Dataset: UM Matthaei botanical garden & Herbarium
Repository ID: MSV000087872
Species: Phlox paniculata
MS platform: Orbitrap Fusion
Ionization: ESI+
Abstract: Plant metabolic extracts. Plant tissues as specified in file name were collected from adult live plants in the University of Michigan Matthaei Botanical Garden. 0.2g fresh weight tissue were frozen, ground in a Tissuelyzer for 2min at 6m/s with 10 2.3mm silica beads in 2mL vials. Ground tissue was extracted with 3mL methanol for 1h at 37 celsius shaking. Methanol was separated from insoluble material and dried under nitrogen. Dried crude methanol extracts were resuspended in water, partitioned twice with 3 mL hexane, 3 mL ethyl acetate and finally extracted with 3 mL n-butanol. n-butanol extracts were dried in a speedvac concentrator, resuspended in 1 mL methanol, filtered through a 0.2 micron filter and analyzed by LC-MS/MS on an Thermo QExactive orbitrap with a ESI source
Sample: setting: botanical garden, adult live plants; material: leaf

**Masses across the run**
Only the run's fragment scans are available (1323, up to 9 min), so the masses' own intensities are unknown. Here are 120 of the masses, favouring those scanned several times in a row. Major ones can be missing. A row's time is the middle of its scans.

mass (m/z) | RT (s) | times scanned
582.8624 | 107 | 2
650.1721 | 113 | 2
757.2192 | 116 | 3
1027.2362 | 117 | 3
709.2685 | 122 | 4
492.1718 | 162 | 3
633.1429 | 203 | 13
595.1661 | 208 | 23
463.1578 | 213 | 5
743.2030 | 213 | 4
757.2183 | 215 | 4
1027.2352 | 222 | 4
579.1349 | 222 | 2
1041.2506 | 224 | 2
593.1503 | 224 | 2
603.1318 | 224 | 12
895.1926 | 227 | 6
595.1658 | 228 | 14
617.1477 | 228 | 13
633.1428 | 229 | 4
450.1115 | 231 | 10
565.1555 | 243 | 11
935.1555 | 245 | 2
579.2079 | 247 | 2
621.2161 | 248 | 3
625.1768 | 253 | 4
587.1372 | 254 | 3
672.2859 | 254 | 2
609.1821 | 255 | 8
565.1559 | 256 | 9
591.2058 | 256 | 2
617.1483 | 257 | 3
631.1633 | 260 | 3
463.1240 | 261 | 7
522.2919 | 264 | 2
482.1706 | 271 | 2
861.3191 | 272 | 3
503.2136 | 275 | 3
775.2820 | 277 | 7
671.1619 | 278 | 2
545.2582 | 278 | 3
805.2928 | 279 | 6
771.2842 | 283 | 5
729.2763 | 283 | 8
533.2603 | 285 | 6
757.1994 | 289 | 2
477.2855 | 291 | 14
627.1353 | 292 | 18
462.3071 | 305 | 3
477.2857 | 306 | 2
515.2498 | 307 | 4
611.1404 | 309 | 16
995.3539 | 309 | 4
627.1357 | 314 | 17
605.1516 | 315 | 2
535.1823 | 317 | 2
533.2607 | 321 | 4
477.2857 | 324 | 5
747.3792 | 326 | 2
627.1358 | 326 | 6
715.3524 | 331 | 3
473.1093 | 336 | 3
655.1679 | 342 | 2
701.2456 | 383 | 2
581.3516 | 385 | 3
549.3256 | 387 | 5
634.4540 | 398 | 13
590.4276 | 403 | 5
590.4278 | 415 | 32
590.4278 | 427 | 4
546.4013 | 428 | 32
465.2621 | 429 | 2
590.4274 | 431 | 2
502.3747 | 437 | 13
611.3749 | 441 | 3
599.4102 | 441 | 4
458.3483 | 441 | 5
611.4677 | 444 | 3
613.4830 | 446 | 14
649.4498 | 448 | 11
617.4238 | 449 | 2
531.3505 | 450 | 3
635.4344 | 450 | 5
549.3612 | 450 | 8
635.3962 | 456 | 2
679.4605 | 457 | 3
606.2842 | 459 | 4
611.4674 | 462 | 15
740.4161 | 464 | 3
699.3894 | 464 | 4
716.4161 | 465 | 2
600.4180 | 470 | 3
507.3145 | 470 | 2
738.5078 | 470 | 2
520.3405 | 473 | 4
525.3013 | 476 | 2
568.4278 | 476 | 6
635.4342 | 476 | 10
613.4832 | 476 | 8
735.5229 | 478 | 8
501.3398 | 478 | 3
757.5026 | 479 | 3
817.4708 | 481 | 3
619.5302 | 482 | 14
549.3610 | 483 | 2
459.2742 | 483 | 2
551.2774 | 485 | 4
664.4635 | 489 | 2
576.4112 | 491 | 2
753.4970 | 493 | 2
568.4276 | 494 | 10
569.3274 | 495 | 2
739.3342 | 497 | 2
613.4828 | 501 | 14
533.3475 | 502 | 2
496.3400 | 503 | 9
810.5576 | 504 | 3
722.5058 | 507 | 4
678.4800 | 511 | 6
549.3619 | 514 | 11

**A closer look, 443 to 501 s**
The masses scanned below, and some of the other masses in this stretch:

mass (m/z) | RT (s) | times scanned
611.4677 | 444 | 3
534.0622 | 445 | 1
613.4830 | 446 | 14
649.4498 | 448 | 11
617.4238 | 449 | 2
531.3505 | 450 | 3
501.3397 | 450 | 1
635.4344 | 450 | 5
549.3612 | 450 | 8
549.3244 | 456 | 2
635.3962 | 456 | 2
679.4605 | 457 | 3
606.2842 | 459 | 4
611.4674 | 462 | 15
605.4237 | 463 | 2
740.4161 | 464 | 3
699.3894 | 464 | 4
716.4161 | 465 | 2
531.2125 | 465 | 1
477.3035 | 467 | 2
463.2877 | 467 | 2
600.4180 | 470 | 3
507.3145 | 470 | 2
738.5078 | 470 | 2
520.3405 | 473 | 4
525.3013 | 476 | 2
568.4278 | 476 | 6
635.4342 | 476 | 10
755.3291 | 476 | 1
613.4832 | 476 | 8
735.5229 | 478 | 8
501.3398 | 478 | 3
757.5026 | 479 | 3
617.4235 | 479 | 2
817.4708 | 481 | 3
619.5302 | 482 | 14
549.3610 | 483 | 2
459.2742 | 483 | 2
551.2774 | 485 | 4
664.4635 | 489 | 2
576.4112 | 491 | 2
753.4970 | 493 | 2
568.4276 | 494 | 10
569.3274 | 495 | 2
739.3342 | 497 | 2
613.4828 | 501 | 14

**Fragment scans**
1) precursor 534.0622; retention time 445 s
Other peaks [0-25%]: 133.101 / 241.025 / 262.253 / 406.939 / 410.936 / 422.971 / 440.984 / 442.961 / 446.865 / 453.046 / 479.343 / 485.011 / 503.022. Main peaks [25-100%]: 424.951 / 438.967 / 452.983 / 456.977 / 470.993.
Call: Likely inorganic or metal-containing ion. Confidence 0.80.

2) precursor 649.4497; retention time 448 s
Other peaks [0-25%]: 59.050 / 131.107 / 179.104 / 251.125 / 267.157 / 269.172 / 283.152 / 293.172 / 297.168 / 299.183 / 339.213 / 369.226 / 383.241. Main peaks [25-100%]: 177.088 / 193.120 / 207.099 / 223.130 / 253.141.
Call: By mass alone: 131.107 C7H15O2+. Candidate ion formulas, none certain: C32H66NaO11+, score 0.18. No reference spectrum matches.

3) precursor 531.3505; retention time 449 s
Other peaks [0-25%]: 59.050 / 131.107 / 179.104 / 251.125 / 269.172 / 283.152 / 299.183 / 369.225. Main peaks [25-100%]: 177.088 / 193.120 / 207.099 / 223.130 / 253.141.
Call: Candidate ion formulas, none certain: C26H52NaO9+, score 0.30. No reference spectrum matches.

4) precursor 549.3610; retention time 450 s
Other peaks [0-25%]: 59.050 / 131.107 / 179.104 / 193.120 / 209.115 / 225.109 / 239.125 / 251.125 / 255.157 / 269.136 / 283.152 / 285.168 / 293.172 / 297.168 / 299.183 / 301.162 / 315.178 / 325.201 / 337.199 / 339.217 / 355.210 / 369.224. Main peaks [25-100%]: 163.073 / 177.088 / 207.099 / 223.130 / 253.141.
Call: Formula: undetermined. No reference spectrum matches.

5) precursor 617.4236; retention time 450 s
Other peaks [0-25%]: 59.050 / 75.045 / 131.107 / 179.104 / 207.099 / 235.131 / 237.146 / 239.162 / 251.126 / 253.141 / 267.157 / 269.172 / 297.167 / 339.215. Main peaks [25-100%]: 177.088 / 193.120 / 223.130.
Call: By mass alone: 131.107 C7H15O2+, 59.050 C3H7O+. Formula: undetermined. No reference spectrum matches.

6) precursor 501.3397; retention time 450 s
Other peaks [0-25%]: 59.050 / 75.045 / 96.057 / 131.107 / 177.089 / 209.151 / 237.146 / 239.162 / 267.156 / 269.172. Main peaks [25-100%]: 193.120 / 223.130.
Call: Candidate ion formulas, none certain: C25H50NaO8+, score 0.24. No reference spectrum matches.

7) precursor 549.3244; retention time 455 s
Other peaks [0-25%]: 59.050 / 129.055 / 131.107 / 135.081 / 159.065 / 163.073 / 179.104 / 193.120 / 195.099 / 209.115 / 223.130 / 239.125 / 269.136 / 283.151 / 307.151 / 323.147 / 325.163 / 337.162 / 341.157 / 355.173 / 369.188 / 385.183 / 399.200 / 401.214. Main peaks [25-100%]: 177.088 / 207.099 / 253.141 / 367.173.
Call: Formula: undetermined. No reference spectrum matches.

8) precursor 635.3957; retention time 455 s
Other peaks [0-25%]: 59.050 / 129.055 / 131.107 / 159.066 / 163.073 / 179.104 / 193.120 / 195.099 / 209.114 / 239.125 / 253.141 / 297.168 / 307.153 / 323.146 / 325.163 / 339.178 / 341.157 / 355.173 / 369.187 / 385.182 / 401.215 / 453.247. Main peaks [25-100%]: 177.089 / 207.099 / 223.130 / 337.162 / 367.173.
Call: The ion is C39H55O7+. A better scan would help confirm this. Much of the strong signal is not assigned to this ion.

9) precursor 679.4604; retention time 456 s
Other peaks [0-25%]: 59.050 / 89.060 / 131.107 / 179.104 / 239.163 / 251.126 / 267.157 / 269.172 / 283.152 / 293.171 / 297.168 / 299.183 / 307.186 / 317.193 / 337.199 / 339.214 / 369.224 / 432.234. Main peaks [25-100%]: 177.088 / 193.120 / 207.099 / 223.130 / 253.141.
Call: Likely PPG (11), CC(O)COC(C)COC(C)COC(C)COC(C)COC(C)COC(C)COC(C)COC(C)COC(C)COC(C)CO (C33H68O12, [M+Na]+). This ion alone may not settle the call. Confidence 0.80.
Assigned peaks:
131.107 C7H15O2+
269.172 C13H26NaO4+
299.183 C14H28NaO5+

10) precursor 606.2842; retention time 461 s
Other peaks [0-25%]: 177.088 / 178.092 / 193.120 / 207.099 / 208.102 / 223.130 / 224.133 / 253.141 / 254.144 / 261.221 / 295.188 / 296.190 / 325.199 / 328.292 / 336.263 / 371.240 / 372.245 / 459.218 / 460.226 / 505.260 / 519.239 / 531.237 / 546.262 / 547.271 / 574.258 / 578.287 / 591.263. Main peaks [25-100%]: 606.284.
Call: Precursor loses CH4O to 574.258, C2H4O2 to 546.262. Formula: undetermined. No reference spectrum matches.

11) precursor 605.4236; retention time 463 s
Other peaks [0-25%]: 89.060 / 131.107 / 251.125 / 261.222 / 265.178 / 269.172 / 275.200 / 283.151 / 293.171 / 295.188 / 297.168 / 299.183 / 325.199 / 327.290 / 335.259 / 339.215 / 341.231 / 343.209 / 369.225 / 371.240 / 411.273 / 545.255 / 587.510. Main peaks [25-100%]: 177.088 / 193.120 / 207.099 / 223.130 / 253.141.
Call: [M+Na]+ of C30H62O10; probably Polidocanol, CCCCCCCCCCCCOCCOCCOCCOCCOCCOCCOCCOCCOCCO or a near isomer. This ion alone may not settle the call. Confidence 0.71.
Assigned peaks:
261.222 C18H29O+
269.172 C13H26NaO4+
299.183 C14H28NaO5+
327.290 C20H39O3+
371.240 C18H36NaO6+

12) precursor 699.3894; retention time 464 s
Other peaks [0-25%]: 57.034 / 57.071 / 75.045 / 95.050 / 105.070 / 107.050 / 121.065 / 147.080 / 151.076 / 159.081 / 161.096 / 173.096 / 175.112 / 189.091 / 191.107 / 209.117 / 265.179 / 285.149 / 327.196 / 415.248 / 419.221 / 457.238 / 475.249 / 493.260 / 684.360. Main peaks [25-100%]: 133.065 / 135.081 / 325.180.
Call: Tentatively CCCCOCC(O)COc1ccc(C(C)(C)c2ccc(OCC(O)COc3ccc(C(C)(C)c4ccc(OCC5CO5)cc4)cc3)cc2)cc1 or a related isomer (C43H54O8, [M+H]+). Confidence 0.52.
Ranked candidates for C43H54O8 [M+H]+:
CCCCOCC(O)COc1ccc(C(C)(C)c2ccc(OCC(O)COc3ccc(C(C)(C)c4ccc(OCC5CO5)cc4)cc3)cc2)cc1 (40%)
CC(C)COCC(O)COc1ccc(C(C)(C)c2ccc(OCC(O)COc3ccc(C(C)(C)c4ccc(OCC5CO5)cc4)cc3)cc2)cc1 (12%)
not listed (48%)
Assigned peaks:
105.070 C8H9+
107.050 C7H7O+
133.065 C9H9O+
135.081 C9H11O+
147.080 C10H11O+
151.076 C9H11O2+
173.096 C12H13O+
191.107 C12H15O2+
209.117 C12H17O3+
325.180 C21H25O3+
327.196 C21H27O3+
457.238 C30H33O4+

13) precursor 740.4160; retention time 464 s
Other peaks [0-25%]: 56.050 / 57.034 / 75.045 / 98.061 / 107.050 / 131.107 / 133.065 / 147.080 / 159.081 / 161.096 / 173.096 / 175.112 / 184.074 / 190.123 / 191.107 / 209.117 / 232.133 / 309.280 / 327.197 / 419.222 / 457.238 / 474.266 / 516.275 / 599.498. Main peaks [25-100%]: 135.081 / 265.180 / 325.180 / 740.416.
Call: Tentative composition C45H58NO8+. Confidence 0.59.
Assigned peaks:
56.050 C3H6N+
75.045 C3H7O2+
98.061 C5H8NO+
131.107 C7H15O2+
135.081 C9H11O+
161.096 C11H13O+
173.096 C12H13O+
191.107 C12H15O2+
232.133 C14H18NO2+
265.180 C16H25O3+
325.180 C21H25O3+
419.222 C27H31O4+
516.275 C32H38NO5+
740.416 precursor

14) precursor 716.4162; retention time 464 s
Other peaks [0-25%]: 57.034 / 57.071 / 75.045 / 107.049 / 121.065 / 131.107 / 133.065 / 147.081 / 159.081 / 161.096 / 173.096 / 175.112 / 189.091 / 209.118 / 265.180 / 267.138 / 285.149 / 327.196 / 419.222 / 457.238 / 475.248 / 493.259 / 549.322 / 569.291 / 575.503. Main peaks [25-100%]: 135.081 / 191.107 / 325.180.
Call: Comes out with scan 12, and the two masses fit one molecule, C43H54O8, as [M+H]+ there and [M+NH4]+ here. Tentatively CCCCOCC(O)COc1ccc(C(C)(C)c2ccc(OCC(O)COc3ccc(C(C)(C)c4ccc(OCC5CO5)cc4)cc3)cc2)cc1 or a related isomer (C43H54O8, [M+NH4]+). Confidence 0.51.
Ranked candidates for C43H54O8 [M+NH4]+:
CCCCOCC(O)COc1ccc(C(C)(C)c2ccc(OCC(O)COc3ccc(C(C)(C)c4ccc(OCC5CO5)cc4)cc3)cc2)cc1 (37%)
CC(C)COCC(O)COc1ccc(C(C)(C)c2ccc(OCC(O)COc3ccc(C(C)(C)c4ccc(OCC5CO5)cc4)cc3)cc2)cc1 (15%)
not listed (48%)
Assigned peaks:
133.065 C9H9O+
135.081 C9H11O+
173.096 C12H13O+
191.107 C12H15O2+
265.180 C16H25O3+
325.180 C21H25O3+
327.196 C21H27O3+
419.222 C27H31O4+
457.238 C30H33O4+
475.248 C30H35O5+
549.322 C34H45O6+

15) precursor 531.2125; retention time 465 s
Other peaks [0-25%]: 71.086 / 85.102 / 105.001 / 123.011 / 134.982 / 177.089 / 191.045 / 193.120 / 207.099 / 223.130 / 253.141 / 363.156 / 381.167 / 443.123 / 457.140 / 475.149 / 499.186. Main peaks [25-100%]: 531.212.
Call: Tentative composition C26H37NaO8P+. Confidence 0.68.
Ranked candidates for C26H37O8P [M+Na]+:
CCOP(=O)(COC1(C(=O)CO)CCC2C3CCC4=CC(=O)C=CC4(C)C3C(=O)CC21C)OCC (9%)
CCCCOP(=O)(OC)OCC(=O)C1(O)CCC2C3CCC4=CC(=O)C=CC4(C)C3C(=O)CC21C (in silico) (7%)
not listed (84%)
Assigned peaks:
71.086 C5H11+
85.102 C6H13+
134.982 CH5NaO4P+
177.089 C9H14NaO2+
191.045 C5H13NaO4P+
193.120 C10H18NaO2+
207.099 C10H16NaO3+
223.130 C11H20NaO3+
253.141 C12H22NaO4+
443.123 C21H25NaO7P+ (loss of C5H12O)
457.140 C22H27NaO7P+ (loss of C4H10O)
475.149 C22H29NaO8P+ (loss of C4H8)
499.186 C25H33NaO7P+ (loss of CH4O)
531.212 precursor

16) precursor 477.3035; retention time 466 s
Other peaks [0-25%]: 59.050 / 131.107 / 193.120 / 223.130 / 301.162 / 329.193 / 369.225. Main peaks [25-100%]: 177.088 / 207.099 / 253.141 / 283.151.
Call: Formula: undetermined. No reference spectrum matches.

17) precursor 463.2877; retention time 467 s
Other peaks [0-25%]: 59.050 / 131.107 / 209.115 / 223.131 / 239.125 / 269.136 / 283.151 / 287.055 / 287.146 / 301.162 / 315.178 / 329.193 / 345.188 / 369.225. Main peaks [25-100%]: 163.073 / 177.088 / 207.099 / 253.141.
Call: Tentative composition C19H39N6O7+. Confidence 0.58.
Assigned peaks:
163.073 C6H7N6+
177.088 C7H9N6+
207.099 C8H11N6O+
269.136 C9H21N2O7+
283.151 C10H23N2O7+
315.178 C12H23N6O4+
329.193 C13H25N6O4+

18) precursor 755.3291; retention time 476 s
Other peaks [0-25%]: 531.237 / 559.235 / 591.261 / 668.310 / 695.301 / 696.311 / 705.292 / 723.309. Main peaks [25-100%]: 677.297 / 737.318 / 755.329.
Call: Best formula C39H43FN8O7 as [M+H]+; not identified further.
Assigned peaks:
737.318 C39H42FN8O6+ (loss of H2O)
755.329 precursor

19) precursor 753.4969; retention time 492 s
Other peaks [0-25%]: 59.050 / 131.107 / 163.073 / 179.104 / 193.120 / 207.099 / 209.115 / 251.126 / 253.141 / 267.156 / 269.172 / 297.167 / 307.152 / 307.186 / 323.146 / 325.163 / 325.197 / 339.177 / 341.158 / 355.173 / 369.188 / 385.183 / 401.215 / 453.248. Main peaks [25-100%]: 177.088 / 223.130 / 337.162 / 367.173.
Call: Tentative composition C36H74NaO14+. This ion alone may not settle the call. Confidence 0.58.
Assigned peaks:
269.172 C13H26NaO4+

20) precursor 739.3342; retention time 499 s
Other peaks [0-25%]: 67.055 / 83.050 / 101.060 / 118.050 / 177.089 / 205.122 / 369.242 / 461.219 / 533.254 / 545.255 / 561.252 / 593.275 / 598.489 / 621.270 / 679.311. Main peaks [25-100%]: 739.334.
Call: Precursor loses C6H10O4 to 593.275. By mass alone: 118.050 C4H8NO3+, 101.060 C5H9O2+, 83.050 C5H7O+, 67.055 C5H7+. Formula: undetermined. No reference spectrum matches.

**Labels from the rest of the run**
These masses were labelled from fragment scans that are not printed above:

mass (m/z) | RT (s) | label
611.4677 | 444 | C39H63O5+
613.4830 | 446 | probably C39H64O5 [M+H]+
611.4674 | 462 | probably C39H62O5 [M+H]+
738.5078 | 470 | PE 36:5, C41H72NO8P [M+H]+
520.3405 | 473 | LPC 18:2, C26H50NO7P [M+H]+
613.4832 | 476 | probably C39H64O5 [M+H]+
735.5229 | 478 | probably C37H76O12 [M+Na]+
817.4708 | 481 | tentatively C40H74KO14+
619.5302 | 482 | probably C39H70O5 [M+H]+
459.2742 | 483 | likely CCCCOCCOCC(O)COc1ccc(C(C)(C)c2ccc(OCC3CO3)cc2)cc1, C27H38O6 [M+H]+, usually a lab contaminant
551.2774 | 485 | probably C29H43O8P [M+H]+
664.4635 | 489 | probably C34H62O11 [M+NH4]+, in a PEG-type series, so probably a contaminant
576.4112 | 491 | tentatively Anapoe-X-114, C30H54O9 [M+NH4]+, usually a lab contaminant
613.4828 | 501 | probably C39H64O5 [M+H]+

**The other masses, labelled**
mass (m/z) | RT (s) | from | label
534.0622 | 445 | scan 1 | probably an inorganic or metal-containing ion
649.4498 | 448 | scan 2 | unassigned
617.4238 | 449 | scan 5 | unassigned
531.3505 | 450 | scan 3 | unassigned
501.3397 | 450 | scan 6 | unassigned
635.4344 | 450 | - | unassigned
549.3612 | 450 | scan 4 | unassigned
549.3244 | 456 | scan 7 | unassigned
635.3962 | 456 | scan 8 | probably C39H55O7+ (the spectrum may be mixed)
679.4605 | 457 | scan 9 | likely PPG (11), C33H68O12 [M+Na]+, usually a lab contaminant
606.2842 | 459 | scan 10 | unassigned
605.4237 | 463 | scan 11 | likely Polidocanol or an isomer, C30H62O10 [M+Na]+, usually a lab contaminant
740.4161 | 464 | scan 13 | tentatively C45H58NO8+
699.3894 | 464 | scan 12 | tentatively CCCCOCC(O)COc1ccc(C(C)(C)c2ccc(OCC(O)COc3ccc(C(C)(C)c4ccc(OCC5CO5)cc4)cc3)cc2)cc1 or an isomer, C43H54O8 [M+H]+
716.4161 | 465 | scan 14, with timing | probably [M+NH4]+ of the molecule that gives 699.3894 (C43H54O8)
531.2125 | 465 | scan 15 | tentatively C26H37NaO8P+
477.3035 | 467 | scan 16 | unassigned
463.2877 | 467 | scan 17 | tentatively C19H39N6O7+
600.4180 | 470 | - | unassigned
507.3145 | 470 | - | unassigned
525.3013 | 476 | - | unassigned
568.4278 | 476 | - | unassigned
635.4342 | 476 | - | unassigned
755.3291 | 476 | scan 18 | probably C39H43FN8O7 [M+H]+
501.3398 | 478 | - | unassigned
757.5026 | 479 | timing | probably [M+2Na-H]+ of the molecule that gives 735.5229 (C37H76O12)
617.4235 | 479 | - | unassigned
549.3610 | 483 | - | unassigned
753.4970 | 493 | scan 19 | tentatively C36H74NaO14+
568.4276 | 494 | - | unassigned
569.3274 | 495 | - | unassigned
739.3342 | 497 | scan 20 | unassigned

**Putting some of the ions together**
- At 464 s, 2 masses probably come from one molecule, tentatively CCCCOCC(O)COc1ccc(C(C)(C)c2ccc(OCC(O)COc3ccc(C(C)(C)c4ccc(OCC5CO5)cc4)cc3)cc2)cc1 or an isomer (C43H54O8): 699.3894 [M+H]+ and 716.4161 [M+NH4]+.
- At 478 s, 2 masses probably come from one molecule, C37H76O12: 735.5229 [M+Na]+ and 757.5026 [M+2Na-H]+.